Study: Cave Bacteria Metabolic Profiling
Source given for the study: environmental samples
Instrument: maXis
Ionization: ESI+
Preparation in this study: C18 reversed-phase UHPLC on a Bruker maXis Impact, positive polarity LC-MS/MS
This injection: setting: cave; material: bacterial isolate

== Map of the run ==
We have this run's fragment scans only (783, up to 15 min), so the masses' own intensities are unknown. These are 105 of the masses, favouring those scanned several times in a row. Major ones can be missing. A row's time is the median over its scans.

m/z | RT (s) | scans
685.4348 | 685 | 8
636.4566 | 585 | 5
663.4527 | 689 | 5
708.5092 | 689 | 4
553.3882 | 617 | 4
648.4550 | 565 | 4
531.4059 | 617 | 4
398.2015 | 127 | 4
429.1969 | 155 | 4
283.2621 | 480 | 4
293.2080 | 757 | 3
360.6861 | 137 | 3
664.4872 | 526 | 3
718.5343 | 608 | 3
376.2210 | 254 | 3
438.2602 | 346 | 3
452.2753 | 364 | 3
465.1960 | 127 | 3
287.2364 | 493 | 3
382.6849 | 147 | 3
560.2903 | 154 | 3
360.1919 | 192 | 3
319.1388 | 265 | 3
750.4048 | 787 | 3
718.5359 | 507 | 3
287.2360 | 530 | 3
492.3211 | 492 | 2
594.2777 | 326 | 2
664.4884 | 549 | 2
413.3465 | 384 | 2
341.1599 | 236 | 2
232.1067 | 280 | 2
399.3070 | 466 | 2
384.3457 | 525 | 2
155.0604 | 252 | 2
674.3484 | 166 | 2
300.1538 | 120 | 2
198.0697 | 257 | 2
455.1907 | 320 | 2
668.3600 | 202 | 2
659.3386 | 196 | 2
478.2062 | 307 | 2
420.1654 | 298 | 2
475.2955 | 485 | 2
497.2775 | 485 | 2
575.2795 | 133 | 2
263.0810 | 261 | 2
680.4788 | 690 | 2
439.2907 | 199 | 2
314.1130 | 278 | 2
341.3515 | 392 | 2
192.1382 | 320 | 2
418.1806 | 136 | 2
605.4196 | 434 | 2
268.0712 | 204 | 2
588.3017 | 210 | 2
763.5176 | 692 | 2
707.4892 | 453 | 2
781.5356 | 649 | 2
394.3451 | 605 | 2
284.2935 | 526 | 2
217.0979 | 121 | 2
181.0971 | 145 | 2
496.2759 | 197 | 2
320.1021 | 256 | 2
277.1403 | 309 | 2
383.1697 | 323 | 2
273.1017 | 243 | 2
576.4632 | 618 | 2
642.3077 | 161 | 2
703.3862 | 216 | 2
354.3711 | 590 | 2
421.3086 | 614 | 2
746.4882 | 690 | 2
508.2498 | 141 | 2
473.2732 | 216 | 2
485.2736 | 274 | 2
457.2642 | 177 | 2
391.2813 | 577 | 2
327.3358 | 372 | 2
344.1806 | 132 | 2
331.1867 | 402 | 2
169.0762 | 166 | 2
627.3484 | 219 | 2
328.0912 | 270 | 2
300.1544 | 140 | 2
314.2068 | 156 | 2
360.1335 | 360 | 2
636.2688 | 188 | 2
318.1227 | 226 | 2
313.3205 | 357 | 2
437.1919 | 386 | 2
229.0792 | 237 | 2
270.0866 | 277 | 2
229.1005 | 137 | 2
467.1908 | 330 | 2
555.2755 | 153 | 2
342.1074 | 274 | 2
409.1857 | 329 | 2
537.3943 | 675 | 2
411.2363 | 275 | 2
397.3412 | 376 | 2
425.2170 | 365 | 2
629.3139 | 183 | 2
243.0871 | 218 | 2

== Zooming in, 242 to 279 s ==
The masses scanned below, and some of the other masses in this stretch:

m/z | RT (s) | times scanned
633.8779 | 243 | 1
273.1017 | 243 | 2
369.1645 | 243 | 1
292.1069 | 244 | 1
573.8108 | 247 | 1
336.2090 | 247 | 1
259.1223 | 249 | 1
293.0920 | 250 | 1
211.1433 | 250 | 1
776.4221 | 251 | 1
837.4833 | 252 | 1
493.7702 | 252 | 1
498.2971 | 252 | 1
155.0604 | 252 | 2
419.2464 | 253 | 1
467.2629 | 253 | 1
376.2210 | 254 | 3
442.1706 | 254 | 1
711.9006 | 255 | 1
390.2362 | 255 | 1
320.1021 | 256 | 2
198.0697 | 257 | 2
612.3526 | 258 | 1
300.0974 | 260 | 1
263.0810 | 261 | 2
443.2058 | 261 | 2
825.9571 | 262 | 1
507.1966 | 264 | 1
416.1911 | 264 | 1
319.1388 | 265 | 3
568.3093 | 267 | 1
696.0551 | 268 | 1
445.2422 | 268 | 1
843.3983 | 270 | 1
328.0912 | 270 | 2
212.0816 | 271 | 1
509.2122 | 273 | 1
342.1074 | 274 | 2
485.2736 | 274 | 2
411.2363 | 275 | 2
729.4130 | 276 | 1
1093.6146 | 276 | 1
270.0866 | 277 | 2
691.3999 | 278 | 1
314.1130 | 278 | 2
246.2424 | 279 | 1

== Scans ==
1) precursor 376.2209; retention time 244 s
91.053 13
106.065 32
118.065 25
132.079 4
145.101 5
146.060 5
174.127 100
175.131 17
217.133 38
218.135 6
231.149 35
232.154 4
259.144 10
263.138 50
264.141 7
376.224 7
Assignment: Tentative composition C20H30N3O4+. This scan alone may not settle the call.
Annotated peaks:
- 91.053 C7H7+
- 106.065 C7H8N+
- 118.065 C8H8N+
- 132.079 C9H10N+
- 145.101 C11H13+
- 146.060 C9H8NO+
- 174.127 C12H16N+
- 217.133 C13H17N2O+ (loss of C7H13NO3)
- 231.149 C14H19N2O+ (loss of C6H11NO3)
- 259.144 C15H19N2O2+ (loss of C5H11NO2)
- 263.138 C14H19N2O3+ (loss of C6H11NO)
- 376.224 C20H30N3O4+ (precursor)

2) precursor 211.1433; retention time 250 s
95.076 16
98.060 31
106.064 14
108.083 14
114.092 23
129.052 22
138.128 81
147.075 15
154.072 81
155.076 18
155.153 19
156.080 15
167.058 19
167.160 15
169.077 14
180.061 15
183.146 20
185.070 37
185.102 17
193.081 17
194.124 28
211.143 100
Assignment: [M+H]+ of C11H18N2O2; a weak lead is Cyclo(proline-leucine), CC(C)CC1NC(=O)C2CCCN2C1=O or something close to it. Some main peaks are unassigned, so the spectrum may be mixed.

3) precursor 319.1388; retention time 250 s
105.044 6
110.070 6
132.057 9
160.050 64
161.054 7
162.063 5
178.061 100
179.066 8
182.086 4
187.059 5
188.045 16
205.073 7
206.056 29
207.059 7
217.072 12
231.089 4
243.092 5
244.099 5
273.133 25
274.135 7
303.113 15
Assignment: Ion C15H19N4O4+, likely [M+H]+ of C15H18N4O4; structure open. Likely class: Carboxylic acids and derivatives.
Annotated peaks:
- 105.044 C6H5N2+
- 110.070 C5H8N3+
- 160.050 C8H6N3O+ (loss of C7H13NO3)
- 178.061 C8H8N3O2+ (loss of C7H11NO2)
- 188.045 C9H6N3O2+ (loss of C6H13NO2)
- 205.073 C9H9N4O2+ (loss of C6H10O2)
- 206.056 C9H8N3O3+ (loss of C6H11NO)
- 217.072 C10H9N4O2+ (loss of C5H10O2)
- 231.089 C11H11N4O2+ (loss of C4H8O2)
- 244.099 C14H14NO3+ (loss of CH5N3O)
- 273.133 C14H17N4O2+ (loss of CH2O2)

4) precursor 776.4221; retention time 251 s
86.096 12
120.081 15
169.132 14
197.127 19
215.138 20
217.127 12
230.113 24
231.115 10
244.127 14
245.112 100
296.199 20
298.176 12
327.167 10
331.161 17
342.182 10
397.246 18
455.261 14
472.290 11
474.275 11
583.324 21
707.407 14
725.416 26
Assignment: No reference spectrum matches. Formula: undetermined. Small ions: 86.096 C5H12N+.

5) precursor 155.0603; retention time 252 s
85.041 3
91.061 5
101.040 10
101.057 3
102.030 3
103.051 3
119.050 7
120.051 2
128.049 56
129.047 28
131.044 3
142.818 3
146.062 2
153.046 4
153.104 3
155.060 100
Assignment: Ion C10H7N2+, likely [M+H]+ of C10H6N2; structure open. This scan alone may not settle the call.
Chance of each structure for C10H6N2 [M+H]+:
- 3,6-diazatricyclo[6.2.2.02,7]dodeca-1,3,5,7,9,11-hexaene, c1cnc2c3ccc(cc3)c2n1 (0.11)
- other (0.89)
Annotated peaks:
- 101.040 C8H5+ (loss of C2H2N2)
- 128.049 C9H6N+ (loss of HCN)
- 155.060 C10H7N2+ (precursor)

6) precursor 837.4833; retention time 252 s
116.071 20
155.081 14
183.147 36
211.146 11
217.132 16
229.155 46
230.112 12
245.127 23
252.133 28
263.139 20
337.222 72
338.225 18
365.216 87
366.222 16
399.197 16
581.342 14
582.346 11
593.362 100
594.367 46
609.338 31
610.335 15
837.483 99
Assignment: Tentative composition C43H65N8O9+. Another ion of the same compound would help confirm this.
Annotated peaks:
- 116.071 C5H10NO2+
- 211.146 C11H19N2O2+
- 229.155 C11H21N2O3+
- 837.483 C43H65N8O9+ (precursor)

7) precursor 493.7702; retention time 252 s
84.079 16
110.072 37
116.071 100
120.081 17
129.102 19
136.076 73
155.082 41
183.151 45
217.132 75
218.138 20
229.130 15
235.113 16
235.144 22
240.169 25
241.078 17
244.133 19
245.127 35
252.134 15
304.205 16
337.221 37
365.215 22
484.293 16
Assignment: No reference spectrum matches. Formula: undetermined. Small ions: 116.071 C5H10NO2+.

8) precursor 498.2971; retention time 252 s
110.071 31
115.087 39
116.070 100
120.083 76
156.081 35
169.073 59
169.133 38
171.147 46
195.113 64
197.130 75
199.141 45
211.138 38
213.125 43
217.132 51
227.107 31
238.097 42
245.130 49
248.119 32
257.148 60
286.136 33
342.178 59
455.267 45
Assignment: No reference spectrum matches. Formula: undetermined. Small ions: 116.070 C5H10NO2+, 115.087 C5H11N2O+.

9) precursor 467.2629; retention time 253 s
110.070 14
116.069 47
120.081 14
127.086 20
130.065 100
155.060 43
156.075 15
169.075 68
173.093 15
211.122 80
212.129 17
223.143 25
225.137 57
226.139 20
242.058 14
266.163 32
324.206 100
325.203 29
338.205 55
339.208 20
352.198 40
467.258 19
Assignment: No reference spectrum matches. Formula: undetermined. Small ions: 116.069 C5H10NO2+.

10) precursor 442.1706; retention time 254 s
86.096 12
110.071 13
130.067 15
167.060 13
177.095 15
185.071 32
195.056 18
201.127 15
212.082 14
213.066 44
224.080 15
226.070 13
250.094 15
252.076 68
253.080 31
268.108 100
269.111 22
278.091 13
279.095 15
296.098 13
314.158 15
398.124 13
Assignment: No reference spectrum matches. Formula: undetermined. Small ions: 86.096 C5H12N+.

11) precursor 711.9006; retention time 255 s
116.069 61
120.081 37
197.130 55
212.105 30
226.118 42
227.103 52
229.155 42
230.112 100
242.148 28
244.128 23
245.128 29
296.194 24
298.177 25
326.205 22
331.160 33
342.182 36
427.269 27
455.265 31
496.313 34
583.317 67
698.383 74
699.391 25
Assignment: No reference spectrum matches. Formula: undetermined. Small ions: 116.069 C5H10NO2+.

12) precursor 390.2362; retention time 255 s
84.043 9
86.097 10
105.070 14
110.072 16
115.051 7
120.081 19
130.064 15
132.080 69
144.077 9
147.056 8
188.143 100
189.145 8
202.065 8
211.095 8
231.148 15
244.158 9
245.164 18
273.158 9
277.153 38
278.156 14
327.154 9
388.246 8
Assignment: Tentative composition C21H32N3O4+.
Annotated peaks:
- 84.043 C4H6NO+
- 86.097 C5H12N+
- 105.070 C8H9+
- 110.072 C5H8N3+
- 115.051 C4H7N2O2+
- 120.081 C8H10N+
- 130.064 C9H8N+
- 132.080 C9H10N+
- 144.077 C5H10N3O2+
- 147.056 C8H7N2O+
- 188.143 C13H18N+
- 202.065 C15H8N+
- 231.148 C14H19N2O+ (loss of C7H13NO3)
- 245.164 C15H21N2O+ (loss of C6H11NO3)
- 273.158 C16H21N2O2+ (loss of C5H11NO2)
- 277.153 C15H21N2O3+ (loss of C6H11NO)

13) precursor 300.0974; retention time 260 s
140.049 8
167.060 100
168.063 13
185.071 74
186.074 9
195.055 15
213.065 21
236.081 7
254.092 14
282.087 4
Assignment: Ion C15H14N3O4+, likely [M+H]+ of C15H13N3O4; structure open.
Chance of each structure for C15H13N3O4 [M+H]+:
- O=C(NC(CO)C(=O)O)c1cc2c(cn1)[nH]c1ccccc12 (in silico) (0.16)
- O=C(NC(CO)C(=O)O)c1nccc2c1[nH]c1ccccc12 (in silico) (0.04)
- other (0.80)
Annotated peaks:
- 140.049 C10H6N+ (loss of C5H8N2O4)
- 167.060 C11H7N2+ (loss of C4H7NO4)
- 185.071 C11H9N2O+ (loss of C4H5NO3)
- 195.055 C12H7N2O+ (loss of C3H7NO3)
- 213.065 C12H9N2O2+ (loss of C3H5NO2)
- 236.081 C14H10N3O+ (loss of CH2O2 + H2O)
- 254.092 C14H12N3O2+ (loss of CH2O2)
- 282.087 C15H12N3O3+ (loss of H2O)

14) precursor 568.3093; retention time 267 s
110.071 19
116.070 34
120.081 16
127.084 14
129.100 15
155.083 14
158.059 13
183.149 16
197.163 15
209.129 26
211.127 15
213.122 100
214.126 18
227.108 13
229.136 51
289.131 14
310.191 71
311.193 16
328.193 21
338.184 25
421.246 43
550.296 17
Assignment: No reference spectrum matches. Formula: undetermined. Neutral losses: H2O to 550.296. Small ions: 116.070 C5H10NO2+.

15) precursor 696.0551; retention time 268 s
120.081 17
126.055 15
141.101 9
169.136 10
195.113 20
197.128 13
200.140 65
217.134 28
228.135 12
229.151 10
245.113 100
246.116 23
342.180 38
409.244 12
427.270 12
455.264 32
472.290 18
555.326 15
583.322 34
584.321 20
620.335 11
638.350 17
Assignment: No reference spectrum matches. Formula: undetermined.

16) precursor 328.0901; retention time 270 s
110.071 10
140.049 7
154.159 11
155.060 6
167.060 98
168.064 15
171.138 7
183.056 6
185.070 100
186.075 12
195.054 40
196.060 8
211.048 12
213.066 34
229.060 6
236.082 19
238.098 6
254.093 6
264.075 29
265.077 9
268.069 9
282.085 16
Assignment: Ion C16H14N3O5+, likely [M+H]+ of C16H13N3O5; structure open.
Chance of each structure for C16H13N3O5 [M+H]+:
- O=C(O)CC(NC(=O)c1nccc2c1[nH]c1ccccc12)C(=O)O (in silico) (0.14)
- O=C(O)CC(NC(=O)c1cc2c(cn1)[nH]c1ccccc12)C(=O)O (in silico) (0.07)
- other (0.79)
Annotated peaks:
- 110.071 C5H8N3+
- 140.049 C10H6N+ (loss of C6H8N2O5)
- 155.060 C10H7N2+ (loss of C6H7NO5)
- 167.060 C11H7N2+ (loss of C5H7NO5)
- 183.056 C11H7N2O+ (loss of C5H7NO4)
- 185.070 C11H9N2O+ (loss of C5H5NO4)
- 195.054 C12H7N2O+ (loss of C4H7NO4)
- 213.066 C12H9N2O2+ (loss of C4H5NO3)
- 229.060 C12H9N2O3+ (loss of C4H5NO2)
- 236.082 C14H10N3O+ (loss of C2H4O4)
- 238.098 C14H12N3O+ (loss of C2H2O4)
- 254.093 C14H12N3O2+ (loss of C2H2O3)
- 264.075 C15H10N3O2+ (loss of CH2O2 + H2O)
- 268.069 C14H10N3O3+ (loss of C2H4O2)
- 282.085 C15H12N3O3+ (loss of CH2O2)

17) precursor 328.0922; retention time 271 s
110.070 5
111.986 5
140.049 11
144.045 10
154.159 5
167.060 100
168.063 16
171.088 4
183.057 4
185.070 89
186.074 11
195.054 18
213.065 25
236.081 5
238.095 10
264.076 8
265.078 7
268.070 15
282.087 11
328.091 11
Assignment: Ion C16H14N3O5+, likely [M+H]+ of C16H13N3O5; structure open.
Chance of each structure for C16H13N3O5 [M+H]+:
- O=C(O)CC(NC(=O)c1nccc2c1[nH]c1ccccc12)C(=O)O (in silico) (0.14)
- O=C(O)CC(NC(=O)c1cc2c(cn1)[nH]c1ccccc12)C(=O)O (in silico) (0.07)
- other (0.79)
Annotated peaks:
- 110.070 C5H8N3+
- 140.049 C10H6N+ (loss of C6H8N2O5)
- 144.045 C9H6NO+ (loss of C7H8N2O4)
- 167.060 C11H7N2+ (loss of C5H7NO5)
- 183.057 C11H7N2O+ (loss of C5H7NO4)
- 185.070 C11H9N2O+ (loss of C5H5NO4)
- 195.054 C12H7N2O+ (loss of C4H7NO4)
- 213.065 C12H9N2O2+ (loss of C4H5NO3)
- 236.081 C14H10N3O+ (loss of C2H4O4)
- 264.076 C15H10N3O2+ (loss of CH2O2 + H2O)
- 268.070 C14H10N3O3+ (loss of C2H4O2)
- 282.087 C15H12N3O3+ (loss of CH2O2)
- 328.091 C16H14N3O5+ (precursor)

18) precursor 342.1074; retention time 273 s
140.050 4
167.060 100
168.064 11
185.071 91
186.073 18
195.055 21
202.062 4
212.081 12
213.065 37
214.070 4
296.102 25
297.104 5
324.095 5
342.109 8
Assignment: Ion C17H16N3O5+, likely [M+H]+ of C17H15N3O5; structure open.
Chance of each structure for C17H15N3O5 [M+H]+:
- O=C(O)CCC(NC(=O)c1cc2c(cn1)[nH]c1ccccc12)C(=O)O (in silico) (0.12)
- O=C(O)CCC(NC(=O)c1nccc2c1[nH]c1ccccc12)C(=O)O (in silico) (0.08)
- other (0.80)
Annotated peaks:
- 140.050 C10H6N+
- 167.060 C11H7N2+ (loss of C6H9NO5)
- 185.071 C11H9N2O+ (loss of C6H7NO4)
- 195.055 C12H7N2O+ (loss of C5H9NO4)
- 202.062 C10H8N3O2+ (loss of C7H8O3)
- 212.081 C12H10N3O+ (loss of C5H6O4)
- 213.065 C12H9N2O2+ (loss of C5H7NO3)
- 296.102 C16H14N3O3+ (loss of CH2O2)
- 324.095 C17H14N3O4+ (loss of H2O)
- 342.109 C17H16N3O5+ (precursor)

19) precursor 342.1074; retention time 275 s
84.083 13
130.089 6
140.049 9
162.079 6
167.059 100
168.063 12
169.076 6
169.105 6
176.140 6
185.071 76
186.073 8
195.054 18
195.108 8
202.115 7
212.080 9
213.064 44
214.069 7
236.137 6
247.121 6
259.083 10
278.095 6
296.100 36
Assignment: Ion C17H16N3O5+, likely [M+H]+ of C17H15N3O5; structure open. Likely class: Carboxylic acids and derivatives.
Chance of each structure for C17H15N3O5 [M+H]+:
- O=C(O)CCC(NC(=O)c1cc2c(cn1)[nH]c1ccccc12)C(=O)O (in silico) (0.12)
- O=C(O)CCC(NC(=O)c1nccc2c1[nH]c1ccccc12)C(=O)O (in silico) (0.08)
- other (0.80)
Annotated peaks:
- 140.049 C10H6N+
- 167.059 C11H7N2+ (loss of C6H9NO5)
- 169.076 C11H9N2+ (loss of C6H7NO5)
- 185.071 C11H9N2O+ (loss of C6H7NO4)
- 195.054 C12H7N2O+ (loss of C5H9NO4)
- 213.064 C12H9N2O2+ (loss of C5H7NO3)
- 278.095 C16H12N3O2+ (loss of CH2O2 + H2O)
- 296.100 C16H14N3O3+ (loss of CH2O2)

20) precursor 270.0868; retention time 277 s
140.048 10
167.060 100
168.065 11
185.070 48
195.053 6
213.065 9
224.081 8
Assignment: Ion C14H12N3O3+, likely [M+H]+ of C14H11N3O3; structure open.
Chance of each structure for C14H11N3O3 [M+H]+:
- O=C(O)CNC(=O)c1cc2c(cn1)[nH]c1ccccc12 (in silico) (0.09)
- O=C(O)CNC(=O)c1nccc2c1[nH]c1ccccc12 (in silico) (0.08)
- other (0.83)
Annotated peaks:
- 140.048 C10H6N+ (loss of C4H6N2O3)
- 167.060 C11H7N2+ (loss of C3H5NO3)
- 185.070 C11H9N2O+ (loss of C3H3NO2)
- 213.065 C12H9N2O2+ (loss of C2H3NO)
- 224.081 C13H10N3O+ (loss of CH2O2)

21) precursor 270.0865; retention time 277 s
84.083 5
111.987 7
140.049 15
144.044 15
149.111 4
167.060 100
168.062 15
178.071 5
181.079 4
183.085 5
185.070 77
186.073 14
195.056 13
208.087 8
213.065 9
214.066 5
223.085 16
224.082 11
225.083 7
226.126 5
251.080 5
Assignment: Ion C14H12N3O3+, likely [M+H]+ of C14H11N3O3; structure open.
Chance of each structure for C14H11N3O3 [M+H]+:
- O=C(O)CNC(=O)c1cc2c(cn1)[nH]c1ccccc12 (in silico) (0.09)
- O=C(O)CNC(=O)c1nccc2c1[nH]c1ccccc12 (in silico) (0.08)
- other (0.83)
Annotated peaks:
- 140.049 C10H6N+ (loss of C4H6N2O3)
- 144.044 C9H6NO+ (loss of C5H6N2O2)
- 167.060 C11H7N2+ (loss of C3H5NO3)
- 185.070 C11H9N2O+ (loss of C3H3NO2)
- 195.056 C12H7N2O+ (loss of C2H5NO2)
- 208.087 C13H10N3+ (loss of CH2O3)
- 213.065 C12H9N2O2+ (loss of C2H3NO)
- 224.082 C13H10N3O+ (loss of CH2O2)

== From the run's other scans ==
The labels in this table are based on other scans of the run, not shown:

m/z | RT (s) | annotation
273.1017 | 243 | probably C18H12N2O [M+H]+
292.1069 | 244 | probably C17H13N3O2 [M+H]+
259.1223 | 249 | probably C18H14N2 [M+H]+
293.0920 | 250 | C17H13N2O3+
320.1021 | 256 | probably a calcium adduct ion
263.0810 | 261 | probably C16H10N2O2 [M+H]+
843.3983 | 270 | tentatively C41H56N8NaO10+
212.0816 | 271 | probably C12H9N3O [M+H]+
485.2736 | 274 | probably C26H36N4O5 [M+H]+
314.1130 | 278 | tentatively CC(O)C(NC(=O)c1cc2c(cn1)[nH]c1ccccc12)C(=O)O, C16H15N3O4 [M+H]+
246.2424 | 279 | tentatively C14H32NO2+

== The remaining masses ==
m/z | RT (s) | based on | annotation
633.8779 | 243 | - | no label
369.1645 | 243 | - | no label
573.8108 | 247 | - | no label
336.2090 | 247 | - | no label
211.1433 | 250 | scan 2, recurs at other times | tentatively Cyclo(proline-leucine) or an isomer, C11H18N2O2 [M+H]+ (the spectrum may be mixed) (perhaps background, or a peak's tail)
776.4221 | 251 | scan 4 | no label
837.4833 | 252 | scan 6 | tentatively C43H65N8O9+
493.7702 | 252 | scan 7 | no label
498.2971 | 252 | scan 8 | no label
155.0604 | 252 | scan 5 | probably C10H6N2 [M+H]+
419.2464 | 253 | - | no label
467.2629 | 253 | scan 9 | no label
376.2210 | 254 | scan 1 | tentatively C20H30N3O4+
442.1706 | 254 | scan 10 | no label
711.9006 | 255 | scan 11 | no label
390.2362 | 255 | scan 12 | tentatively C21H32N3O4+
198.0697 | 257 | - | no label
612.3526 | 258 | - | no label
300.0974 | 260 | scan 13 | probably C15H13N3O4 [M+H]+
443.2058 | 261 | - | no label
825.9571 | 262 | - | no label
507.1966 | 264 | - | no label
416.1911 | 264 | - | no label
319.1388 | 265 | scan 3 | probably C15H18N4O4 [M+H]+
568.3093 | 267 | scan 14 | no label
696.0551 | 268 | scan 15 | no label
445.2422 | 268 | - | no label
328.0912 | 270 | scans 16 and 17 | probably C16H13N3O5 [M+H]+
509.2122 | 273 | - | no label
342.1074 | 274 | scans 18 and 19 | probably C17H15N3O5 [M+H]+
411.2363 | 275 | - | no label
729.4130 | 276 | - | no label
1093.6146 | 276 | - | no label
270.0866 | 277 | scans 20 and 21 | probably C14H11N3O3 [M+H]+
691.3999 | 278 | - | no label